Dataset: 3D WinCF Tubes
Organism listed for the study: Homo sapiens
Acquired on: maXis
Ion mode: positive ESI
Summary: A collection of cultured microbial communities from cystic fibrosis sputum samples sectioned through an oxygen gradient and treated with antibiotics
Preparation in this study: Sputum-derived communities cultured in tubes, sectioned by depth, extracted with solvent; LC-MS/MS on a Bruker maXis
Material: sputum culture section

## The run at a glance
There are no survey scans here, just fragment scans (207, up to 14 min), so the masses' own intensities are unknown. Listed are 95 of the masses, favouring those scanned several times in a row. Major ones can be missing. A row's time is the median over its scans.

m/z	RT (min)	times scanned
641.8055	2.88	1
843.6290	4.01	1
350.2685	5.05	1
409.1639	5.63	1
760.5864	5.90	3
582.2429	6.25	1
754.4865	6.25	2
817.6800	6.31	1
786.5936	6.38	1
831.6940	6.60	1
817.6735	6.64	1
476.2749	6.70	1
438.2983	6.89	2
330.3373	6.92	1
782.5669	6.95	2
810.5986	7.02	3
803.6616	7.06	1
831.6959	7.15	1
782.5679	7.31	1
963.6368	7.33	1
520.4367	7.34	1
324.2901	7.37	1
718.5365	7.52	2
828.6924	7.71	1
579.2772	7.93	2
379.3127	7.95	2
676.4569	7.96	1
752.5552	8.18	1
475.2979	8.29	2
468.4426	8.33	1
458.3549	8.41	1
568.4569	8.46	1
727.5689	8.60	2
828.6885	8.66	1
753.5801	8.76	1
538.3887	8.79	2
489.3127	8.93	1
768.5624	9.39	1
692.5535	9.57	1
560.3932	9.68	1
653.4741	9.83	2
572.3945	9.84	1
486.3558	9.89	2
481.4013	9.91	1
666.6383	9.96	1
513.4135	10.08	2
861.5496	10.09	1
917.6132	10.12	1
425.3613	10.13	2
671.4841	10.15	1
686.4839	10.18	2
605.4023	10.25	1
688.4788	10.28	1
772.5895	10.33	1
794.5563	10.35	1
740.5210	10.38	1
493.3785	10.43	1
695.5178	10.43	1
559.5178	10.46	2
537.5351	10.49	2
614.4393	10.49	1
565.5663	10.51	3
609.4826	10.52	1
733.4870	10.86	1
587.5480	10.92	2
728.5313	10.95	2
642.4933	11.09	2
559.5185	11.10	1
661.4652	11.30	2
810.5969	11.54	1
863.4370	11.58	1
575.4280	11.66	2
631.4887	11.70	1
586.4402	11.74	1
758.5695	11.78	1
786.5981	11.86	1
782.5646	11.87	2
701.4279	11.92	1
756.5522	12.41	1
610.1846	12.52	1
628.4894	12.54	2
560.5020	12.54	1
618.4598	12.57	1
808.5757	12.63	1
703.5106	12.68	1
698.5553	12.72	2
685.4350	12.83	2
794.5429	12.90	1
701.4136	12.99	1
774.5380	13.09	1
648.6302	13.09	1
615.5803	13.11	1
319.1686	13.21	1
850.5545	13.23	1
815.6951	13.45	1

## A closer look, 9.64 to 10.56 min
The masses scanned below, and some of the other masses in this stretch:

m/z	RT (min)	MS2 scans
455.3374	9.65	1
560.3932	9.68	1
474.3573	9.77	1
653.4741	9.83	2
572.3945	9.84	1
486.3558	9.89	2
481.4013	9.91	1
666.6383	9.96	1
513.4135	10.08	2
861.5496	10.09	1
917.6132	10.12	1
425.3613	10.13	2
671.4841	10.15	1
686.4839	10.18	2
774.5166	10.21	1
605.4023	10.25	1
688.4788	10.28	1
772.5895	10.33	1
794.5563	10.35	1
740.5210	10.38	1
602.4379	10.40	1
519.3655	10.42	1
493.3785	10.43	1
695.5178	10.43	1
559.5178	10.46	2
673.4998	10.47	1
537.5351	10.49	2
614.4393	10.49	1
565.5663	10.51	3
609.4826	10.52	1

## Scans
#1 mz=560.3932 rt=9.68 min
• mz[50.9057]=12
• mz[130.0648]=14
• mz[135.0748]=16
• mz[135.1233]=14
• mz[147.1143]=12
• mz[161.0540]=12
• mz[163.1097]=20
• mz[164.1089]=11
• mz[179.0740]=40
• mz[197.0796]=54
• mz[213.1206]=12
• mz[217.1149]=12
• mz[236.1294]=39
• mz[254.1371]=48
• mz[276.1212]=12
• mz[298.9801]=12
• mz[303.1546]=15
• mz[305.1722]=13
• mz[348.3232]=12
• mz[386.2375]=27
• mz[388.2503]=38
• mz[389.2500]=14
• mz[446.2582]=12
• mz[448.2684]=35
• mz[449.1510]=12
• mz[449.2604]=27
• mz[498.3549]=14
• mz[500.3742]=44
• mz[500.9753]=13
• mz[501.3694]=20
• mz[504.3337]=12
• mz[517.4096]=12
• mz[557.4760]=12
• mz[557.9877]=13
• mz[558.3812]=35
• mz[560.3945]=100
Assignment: Tentative composition C31H55NNaO6+. A better scan would help confirm this.

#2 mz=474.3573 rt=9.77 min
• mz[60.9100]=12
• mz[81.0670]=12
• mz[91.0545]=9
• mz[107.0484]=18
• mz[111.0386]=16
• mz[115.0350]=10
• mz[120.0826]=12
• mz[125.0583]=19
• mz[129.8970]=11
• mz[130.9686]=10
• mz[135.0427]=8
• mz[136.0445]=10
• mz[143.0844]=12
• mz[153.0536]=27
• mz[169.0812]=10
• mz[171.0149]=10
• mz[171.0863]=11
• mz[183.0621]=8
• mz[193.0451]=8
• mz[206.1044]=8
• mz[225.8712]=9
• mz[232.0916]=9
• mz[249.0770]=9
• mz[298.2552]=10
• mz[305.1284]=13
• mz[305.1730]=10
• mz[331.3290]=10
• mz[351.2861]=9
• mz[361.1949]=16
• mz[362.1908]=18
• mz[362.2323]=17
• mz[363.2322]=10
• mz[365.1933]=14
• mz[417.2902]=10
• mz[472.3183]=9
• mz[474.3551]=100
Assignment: Tentative composition C29H48NO4+.

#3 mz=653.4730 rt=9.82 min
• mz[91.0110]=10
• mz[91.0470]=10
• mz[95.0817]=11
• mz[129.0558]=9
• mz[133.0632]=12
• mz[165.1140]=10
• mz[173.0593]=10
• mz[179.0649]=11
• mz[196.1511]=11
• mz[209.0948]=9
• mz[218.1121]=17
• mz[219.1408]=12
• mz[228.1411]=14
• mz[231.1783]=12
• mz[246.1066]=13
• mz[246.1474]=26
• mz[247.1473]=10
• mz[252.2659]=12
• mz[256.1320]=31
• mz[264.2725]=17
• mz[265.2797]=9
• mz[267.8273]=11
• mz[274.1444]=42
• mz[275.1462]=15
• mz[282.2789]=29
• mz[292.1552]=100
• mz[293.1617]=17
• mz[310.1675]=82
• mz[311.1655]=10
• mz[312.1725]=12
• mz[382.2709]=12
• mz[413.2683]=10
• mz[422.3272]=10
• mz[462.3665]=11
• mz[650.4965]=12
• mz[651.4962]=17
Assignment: Tentative composition C36H65N2O8+. A better scan would help confirm this. Estimated probability 0.69.
Peak formulas, by exact mass: 133.0632: C9H9O+; 173.0593: C11H9O2+; 179.0649: C5H11N2O5+; 209.0948: C15H13O+; 246.1474: C15H20NO2+; 247.1473: C19H19+; 252.2659: C17H34N+; 256.1320: C16H18NO2+; 274.1444: C16H20NO3+; 282.2789: C18H36NO+; 292.1552: C16H22NO4+; 422.3272: C25H44NO4+

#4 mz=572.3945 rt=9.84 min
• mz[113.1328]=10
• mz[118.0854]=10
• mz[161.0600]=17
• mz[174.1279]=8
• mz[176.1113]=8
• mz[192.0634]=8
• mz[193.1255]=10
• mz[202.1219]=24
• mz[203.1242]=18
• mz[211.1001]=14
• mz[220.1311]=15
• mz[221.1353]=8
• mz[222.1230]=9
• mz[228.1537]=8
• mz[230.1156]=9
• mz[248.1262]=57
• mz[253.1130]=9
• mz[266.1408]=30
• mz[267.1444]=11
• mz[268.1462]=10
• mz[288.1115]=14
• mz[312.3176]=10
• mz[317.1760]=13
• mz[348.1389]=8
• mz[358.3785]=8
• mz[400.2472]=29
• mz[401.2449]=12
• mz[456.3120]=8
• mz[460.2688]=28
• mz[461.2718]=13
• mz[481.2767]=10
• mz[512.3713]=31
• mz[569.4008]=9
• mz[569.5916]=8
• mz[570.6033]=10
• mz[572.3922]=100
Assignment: Losses from the precursor: C2H4O2 to 512.3713. By mass alone: 174.1279 C12H16N+, 118.0854 C5H12NO2+, 113.1328 C8H17+.

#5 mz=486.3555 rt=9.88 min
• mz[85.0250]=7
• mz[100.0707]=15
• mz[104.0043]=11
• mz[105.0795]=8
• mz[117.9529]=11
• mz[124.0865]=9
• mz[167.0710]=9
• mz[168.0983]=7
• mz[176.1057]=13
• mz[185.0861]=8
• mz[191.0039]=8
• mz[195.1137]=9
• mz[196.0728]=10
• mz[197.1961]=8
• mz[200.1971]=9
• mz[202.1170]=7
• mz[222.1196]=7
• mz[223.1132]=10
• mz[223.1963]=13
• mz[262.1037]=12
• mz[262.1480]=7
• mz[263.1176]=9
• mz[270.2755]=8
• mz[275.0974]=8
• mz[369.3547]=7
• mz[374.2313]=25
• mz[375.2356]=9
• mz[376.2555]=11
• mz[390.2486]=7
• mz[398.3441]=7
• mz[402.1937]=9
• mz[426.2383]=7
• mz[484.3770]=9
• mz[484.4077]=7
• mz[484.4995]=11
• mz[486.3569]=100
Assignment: Tentative composition C28H49NNaO4+. Another ion of the same compound would help confirm this.

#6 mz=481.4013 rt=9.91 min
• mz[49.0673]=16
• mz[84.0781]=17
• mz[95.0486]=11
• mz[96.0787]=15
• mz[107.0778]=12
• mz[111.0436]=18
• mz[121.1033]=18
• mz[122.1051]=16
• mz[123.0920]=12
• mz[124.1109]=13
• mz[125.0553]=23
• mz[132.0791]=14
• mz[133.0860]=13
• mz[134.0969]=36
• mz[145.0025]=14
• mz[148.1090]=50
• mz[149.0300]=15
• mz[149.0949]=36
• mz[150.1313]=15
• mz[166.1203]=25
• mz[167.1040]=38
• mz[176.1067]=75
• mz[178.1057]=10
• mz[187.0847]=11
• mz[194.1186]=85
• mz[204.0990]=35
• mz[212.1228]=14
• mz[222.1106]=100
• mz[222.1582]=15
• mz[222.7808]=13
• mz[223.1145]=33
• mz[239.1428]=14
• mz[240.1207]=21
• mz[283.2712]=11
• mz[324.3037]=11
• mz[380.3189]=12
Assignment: By mass alone: 134.0969 C9H12N+, 123.0920 C7H11N2+.

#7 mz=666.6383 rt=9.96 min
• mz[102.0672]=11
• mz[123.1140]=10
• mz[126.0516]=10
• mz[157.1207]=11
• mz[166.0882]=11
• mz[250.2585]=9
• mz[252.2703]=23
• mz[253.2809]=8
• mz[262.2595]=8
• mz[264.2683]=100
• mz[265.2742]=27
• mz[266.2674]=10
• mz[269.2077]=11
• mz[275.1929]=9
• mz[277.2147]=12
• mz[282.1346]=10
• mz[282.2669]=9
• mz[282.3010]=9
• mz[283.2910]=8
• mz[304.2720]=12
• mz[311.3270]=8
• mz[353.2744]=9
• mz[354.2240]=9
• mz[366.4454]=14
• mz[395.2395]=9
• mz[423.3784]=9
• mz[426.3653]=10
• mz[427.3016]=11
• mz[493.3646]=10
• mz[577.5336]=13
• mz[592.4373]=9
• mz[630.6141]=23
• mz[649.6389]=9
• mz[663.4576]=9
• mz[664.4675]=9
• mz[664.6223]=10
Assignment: Likely the lipid Cer 42:1;O3 (C42H83NO4, [M+H]+).

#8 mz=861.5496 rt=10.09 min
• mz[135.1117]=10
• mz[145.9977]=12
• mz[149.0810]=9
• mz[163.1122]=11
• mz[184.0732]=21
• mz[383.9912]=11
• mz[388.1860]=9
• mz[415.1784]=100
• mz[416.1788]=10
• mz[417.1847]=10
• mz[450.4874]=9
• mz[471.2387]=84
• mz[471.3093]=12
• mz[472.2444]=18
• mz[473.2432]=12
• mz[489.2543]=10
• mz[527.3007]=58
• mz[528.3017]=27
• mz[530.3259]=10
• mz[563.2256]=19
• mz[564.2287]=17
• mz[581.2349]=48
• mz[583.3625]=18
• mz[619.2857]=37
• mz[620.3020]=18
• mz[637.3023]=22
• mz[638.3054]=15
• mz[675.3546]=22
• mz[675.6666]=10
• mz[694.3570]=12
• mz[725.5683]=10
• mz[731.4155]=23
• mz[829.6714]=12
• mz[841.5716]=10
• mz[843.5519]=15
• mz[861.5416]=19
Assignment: By mass alone: 163.1122 C11H15O+, 135.1117 C5H15N2O2+.

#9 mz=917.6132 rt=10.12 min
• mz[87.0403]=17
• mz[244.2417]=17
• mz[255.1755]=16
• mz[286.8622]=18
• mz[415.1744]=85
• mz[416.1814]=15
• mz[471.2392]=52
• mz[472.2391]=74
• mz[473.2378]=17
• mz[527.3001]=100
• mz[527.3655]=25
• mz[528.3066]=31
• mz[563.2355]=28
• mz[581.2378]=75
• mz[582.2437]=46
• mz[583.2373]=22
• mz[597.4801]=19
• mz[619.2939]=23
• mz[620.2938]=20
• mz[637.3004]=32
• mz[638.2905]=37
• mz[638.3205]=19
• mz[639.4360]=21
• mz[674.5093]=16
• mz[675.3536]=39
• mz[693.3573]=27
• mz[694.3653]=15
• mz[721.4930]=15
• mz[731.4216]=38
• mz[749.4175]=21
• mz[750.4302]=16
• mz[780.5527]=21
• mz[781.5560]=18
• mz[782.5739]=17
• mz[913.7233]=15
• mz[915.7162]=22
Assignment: Tentatively CC(C)(C)c1cc(CCC(=O)OCC(CO)(COC(=O)CCc2cc(C(C)(C)C)c(O)c(C(C)(C)C)c2)COC(=O)CCc2cc(C(C)(C)C)c(O)c(C(C)(C)C)c2)cc(C(C)(C)C)c1O (C56H84O10, [M+H]+). A better scan would help confirm this. Estimated probability 0.68.
Candidates for C56H84O10 [M+H]+, with the chance of each: CC(C)(C)c1cc(CCC(=O)OCC(CO)(COC(=O)CCc2cc(C(C)(C)C)c(O)c(C(C)(C)C)c2)COC(=O)CCc2cc(C(C)(C)C)c(O)c(C(C)(C)C)c2)cc(C(C)(C)C)c1O, p=0.68; other, p=0.32
Peak formulas, by exact mass: 255.1755: C18H23O+; 415.1744: C23H27O7+; 471.2392: C27H35O7+; 473.2378: C23H37O10+; 527.3001: C31H43O7+; 581.2378: C32H37O10+; 637.3004: C36H45O10+; 639.4360: C43H59O4+; 675.3536: C40H51O9+; 693.3573: C40H53O10+; 749.4175: C44H61O10+ (C12H24 lost)

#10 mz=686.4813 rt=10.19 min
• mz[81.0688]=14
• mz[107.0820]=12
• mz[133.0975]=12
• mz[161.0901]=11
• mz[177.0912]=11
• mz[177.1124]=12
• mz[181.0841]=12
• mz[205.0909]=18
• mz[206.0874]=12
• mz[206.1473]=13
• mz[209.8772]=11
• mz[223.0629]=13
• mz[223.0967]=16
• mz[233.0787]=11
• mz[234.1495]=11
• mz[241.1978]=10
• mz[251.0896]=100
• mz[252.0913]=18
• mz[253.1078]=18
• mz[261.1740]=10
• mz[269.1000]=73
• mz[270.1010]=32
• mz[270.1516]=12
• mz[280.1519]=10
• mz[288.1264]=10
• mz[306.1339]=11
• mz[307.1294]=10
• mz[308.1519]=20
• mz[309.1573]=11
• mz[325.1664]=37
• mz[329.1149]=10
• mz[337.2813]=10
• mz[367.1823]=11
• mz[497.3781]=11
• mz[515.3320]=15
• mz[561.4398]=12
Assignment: Tentative composition C37H68NO10+. Another ion of the same compound would help confirm this. Estimated probability 0.64.
Peak formulas, by exact mass: 81.0688: C6H9+; 177.0912: C11H13O2+; 181.0841: C10H13O3+; 223.0967: C12H15O4+; 233.0787: C13H13O4+; 234.1495: C14H20NO2+; 251.0896: C13H15O5+; 253.1078: C13H17O5+; 269.1000: C13H17O6+; 270.1516: C10H24NO7+; 280.1519: C15H22NO4+; 288.1264: C9H22NO9+; 306.1339: C16H20NO5+; 307.1294: C20H19O3+; 497.3781: C29H53O6+ (C8H15NO4 lost)

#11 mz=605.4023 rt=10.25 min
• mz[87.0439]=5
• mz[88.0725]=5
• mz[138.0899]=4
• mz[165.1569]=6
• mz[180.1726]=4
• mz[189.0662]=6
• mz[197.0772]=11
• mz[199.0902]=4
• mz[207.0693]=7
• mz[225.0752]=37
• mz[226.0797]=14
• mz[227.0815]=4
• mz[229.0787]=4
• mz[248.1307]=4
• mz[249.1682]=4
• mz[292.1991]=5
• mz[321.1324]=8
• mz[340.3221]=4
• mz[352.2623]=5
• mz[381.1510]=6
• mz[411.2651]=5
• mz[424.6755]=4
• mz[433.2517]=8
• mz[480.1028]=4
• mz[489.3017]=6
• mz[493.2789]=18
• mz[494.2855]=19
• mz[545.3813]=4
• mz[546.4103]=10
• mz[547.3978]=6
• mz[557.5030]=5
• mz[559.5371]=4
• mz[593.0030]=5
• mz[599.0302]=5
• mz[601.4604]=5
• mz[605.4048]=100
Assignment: Likely formula C33H58O8 ([M+Na]+, ion C33H58NaO8+). A better scan would help confirm this. Estimated probability 0.73.
Peak formulas, by exact mass: 87.0439: C4H7O2+; 197.0772: C8H14NaO4+; 225.0752: C11H13O5+; 249.1682: C12H25O5+; 381.1510: C17H26NaO8+; 433.2517: C23H38NaO6+ (C10H20O2 lost); 493.2789: C25H42NaO8+ (C8H16 lost); 605.4048: C33H58NaO8+ (precursor)

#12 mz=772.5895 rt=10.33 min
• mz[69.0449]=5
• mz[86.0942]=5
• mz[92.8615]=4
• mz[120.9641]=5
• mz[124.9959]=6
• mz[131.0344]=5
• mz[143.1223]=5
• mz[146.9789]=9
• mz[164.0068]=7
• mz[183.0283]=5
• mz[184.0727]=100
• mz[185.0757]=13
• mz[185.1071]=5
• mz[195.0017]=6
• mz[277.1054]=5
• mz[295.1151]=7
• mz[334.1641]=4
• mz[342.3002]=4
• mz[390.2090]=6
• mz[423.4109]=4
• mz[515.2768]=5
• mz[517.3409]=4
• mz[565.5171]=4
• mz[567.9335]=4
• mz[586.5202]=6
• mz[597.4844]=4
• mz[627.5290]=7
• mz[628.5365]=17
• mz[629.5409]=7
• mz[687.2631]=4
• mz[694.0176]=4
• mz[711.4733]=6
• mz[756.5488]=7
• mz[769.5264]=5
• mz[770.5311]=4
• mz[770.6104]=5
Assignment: Likely formula C43H82NO8P ([M+H]+, ion C43H83NO8P+). Estimated probability 0.74. Likely class: Glycerophospholipids.
Peak formulas, by exact mass: 131.0344: C5H7O4+; 183.0283: C8H7O5+; 565.5171: C36H69O4+; 586.5202: C38H68NO3+; 597.4844: C32H70O7P+ (C11H13NO lost); 628.5365: C37H75NO4P+ (C6H8O4 lost); 756.5488: C42H79NO8P+ (CH4 lost)

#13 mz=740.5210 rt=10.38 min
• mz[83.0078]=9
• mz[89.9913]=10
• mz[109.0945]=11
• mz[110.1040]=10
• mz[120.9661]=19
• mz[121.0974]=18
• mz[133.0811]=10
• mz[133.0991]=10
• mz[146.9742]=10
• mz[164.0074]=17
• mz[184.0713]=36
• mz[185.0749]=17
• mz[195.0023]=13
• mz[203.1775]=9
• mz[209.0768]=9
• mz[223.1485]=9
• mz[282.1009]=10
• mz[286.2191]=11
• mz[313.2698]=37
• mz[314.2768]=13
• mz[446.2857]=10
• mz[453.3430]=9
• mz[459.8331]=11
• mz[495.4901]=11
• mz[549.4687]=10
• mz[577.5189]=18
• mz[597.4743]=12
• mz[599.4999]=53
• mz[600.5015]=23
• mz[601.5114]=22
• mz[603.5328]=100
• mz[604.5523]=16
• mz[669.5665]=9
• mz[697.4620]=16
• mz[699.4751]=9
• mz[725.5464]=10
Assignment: Tentative composition C41H75NO8P+. Estimated probability 0.81. Likely class: Glycerophospholipids.
Peak formulas, by exact mass: 203.1775: C15H23+; 223.1485: C17H19+; 495.4901: C36H63+; 577.5189: C37H69O4+ (C4H6NO4P lost); 599.4999: C39H67O4+ (C2H8NO4P lost); 603.5328: C39H71O4+ (C2H4NO4P lost)

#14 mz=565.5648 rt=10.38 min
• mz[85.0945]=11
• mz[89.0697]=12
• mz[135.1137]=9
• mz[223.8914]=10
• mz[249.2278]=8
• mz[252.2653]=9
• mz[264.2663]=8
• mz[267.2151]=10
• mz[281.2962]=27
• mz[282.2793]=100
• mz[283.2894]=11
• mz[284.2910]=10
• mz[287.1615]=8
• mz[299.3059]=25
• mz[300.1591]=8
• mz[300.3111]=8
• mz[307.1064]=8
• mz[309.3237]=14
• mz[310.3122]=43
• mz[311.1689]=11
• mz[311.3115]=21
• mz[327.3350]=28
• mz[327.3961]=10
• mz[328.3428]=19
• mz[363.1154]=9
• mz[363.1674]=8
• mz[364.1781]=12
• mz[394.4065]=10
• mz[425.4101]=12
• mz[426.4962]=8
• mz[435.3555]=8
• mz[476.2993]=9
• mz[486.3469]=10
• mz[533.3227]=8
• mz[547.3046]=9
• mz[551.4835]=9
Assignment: Tentatively N-[2-(hexadecanoylamino)ethyl]octadecanamide, CCCCCCCCCCCCCCCCCC(=O)NCCNC(=O)CCCCCCCCCCCCCCC or a related isomer (C36H72N2O2, [M+H]+). A better scan would help confirm this. Estimated probability 0.69.
Peak formulas, by exact mass: 89.0697: C3H9N2O+; 135.1137: C5H15N2O2+; 264.2663: C18H34N+; 281.2962: C18H37N2+; 282.2793: C18H36NO+; 299.3059: C18H39N2O+; 309.3237: C20H41N2+; 327.3350: C20H43N2O+; 425.4101: C26H53N2O2+ (C10H20 lost)

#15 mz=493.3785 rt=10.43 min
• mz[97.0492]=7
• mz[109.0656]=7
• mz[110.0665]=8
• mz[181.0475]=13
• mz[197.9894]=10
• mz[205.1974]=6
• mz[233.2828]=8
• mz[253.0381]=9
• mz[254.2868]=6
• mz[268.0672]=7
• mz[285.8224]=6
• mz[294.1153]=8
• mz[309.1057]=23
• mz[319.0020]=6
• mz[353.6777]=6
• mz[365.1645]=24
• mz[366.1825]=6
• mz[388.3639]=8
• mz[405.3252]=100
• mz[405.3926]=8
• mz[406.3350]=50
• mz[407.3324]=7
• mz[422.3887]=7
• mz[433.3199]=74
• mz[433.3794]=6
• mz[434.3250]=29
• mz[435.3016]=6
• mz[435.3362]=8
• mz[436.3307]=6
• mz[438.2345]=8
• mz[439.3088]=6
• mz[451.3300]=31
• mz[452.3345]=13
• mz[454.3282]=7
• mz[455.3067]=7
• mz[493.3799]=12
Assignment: Formula candidates: C32H49N2O2+, score 0.25. Losses from the precursor: C3H6 to 451.3300. By mass alone: 109.0656 C7H9O+, 97.0492 C3H5N4+.

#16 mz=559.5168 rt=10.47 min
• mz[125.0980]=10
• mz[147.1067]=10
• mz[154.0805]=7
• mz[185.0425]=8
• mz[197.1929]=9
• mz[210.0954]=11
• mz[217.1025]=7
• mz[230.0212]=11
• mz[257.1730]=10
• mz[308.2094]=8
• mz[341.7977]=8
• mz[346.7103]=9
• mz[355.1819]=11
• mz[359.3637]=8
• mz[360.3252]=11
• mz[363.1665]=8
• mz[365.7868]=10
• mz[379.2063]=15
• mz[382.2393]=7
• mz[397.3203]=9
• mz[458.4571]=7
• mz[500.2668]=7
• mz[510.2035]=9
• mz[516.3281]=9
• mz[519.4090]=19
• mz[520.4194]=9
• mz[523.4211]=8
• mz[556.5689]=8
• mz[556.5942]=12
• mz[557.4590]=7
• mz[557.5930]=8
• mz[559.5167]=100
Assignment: Tentative composition C34H68N2NaO2+. Another ion of the same compound would help confirm this.

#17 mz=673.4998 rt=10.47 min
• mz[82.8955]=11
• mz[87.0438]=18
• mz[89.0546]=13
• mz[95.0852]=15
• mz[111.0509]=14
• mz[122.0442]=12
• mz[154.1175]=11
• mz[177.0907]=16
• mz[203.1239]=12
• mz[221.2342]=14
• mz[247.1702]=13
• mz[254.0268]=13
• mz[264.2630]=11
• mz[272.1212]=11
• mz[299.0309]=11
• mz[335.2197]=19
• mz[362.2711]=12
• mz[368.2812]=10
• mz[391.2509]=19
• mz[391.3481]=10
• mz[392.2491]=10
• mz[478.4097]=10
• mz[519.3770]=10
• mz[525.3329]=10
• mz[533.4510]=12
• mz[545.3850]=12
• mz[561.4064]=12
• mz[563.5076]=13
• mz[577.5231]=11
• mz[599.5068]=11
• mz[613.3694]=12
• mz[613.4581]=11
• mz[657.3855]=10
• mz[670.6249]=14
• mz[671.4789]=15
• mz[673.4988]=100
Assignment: Tentative composition C39H70NaO7+. Another ion of the same compound would help confirm this.

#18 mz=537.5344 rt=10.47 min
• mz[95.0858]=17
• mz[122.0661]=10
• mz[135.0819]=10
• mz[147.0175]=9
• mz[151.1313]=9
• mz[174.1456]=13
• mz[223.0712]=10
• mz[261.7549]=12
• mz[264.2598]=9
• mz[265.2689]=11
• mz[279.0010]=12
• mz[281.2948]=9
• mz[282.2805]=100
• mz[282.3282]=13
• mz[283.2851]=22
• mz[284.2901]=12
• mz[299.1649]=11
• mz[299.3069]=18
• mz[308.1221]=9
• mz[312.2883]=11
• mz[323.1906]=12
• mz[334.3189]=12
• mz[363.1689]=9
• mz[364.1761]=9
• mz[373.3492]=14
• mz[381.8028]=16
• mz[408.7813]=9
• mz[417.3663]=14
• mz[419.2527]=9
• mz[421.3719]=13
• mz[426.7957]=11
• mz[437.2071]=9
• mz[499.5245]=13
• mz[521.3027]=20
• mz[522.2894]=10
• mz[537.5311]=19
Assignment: Tentative composition C34H69N2O2+.

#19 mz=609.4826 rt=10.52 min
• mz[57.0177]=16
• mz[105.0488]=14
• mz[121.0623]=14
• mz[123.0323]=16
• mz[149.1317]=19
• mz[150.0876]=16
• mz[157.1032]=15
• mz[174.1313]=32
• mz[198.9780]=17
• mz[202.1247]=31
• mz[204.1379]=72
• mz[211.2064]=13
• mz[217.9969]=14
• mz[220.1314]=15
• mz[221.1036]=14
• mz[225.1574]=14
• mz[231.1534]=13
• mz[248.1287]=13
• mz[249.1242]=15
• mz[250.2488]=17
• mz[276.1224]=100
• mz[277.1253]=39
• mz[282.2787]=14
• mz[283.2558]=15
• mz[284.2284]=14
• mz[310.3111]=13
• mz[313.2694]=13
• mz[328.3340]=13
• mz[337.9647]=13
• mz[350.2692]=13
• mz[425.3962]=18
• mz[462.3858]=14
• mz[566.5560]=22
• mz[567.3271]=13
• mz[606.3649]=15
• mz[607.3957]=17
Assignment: By mass alone: 149.1317 C11H17+.

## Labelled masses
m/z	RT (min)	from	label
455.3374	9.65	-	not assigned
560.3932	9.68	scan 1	tentatively C31H55NNaO6+
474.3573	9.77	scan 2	tentatively C29H48NO4+
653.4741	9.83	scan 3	tentatively C36H65N2O8+
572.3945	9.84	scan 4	not assigned
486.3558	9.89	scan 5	tentatively C28H49NNaO4+
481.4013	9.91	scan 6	not assigned
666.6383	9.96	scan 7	likely Cer 42:1;O3, C42H83NO4 [M+H]+
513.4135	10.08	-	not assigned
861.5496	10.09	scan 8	not assigned
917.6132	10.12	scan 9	tentatively CC(C)(C)c1cc(CCC(=O)OCC(CO)(COC(=O)CCc2cc(C(C)(C)C)c(O)c(C(C)(C)C)c2)COC(=O)CCc2cc(C(C)(C)C)c(O)c(C(C)(C)C)c2)cc(C(C)(C)C)c1O, C56H84O10 [M+H]+, usually a lab contaminant
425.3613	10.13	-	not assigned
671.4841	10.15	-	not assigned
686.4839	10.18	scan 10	tentatively C37H68NO10+
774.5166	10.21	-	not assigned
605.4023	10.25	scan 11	probably C33H58O8 [M+Na]+
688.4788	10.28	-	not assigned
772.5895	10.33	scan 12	probably C43H82NO8P [M+H]+
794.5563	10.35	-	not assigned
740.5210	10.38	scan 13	tentatively C41H75NO8P+
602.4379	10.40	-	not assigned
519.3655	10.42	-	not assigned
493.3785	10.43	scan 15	not assigned
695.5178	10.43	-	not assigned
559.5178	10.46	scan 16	tentatively C34H68N2NaO2+
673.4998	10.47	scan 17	tentatively C39H70NaO7+
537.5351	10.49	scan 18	tentatively C34H69N2O2+
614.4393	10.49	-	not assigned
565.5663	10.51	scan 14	tentatively N-[2-(hexadecanoylamino)ethyl]octadecanamide or an isomer, C36H72N2O2 [M+H]+, usually a lab contaminant
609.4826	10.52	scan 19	not assigned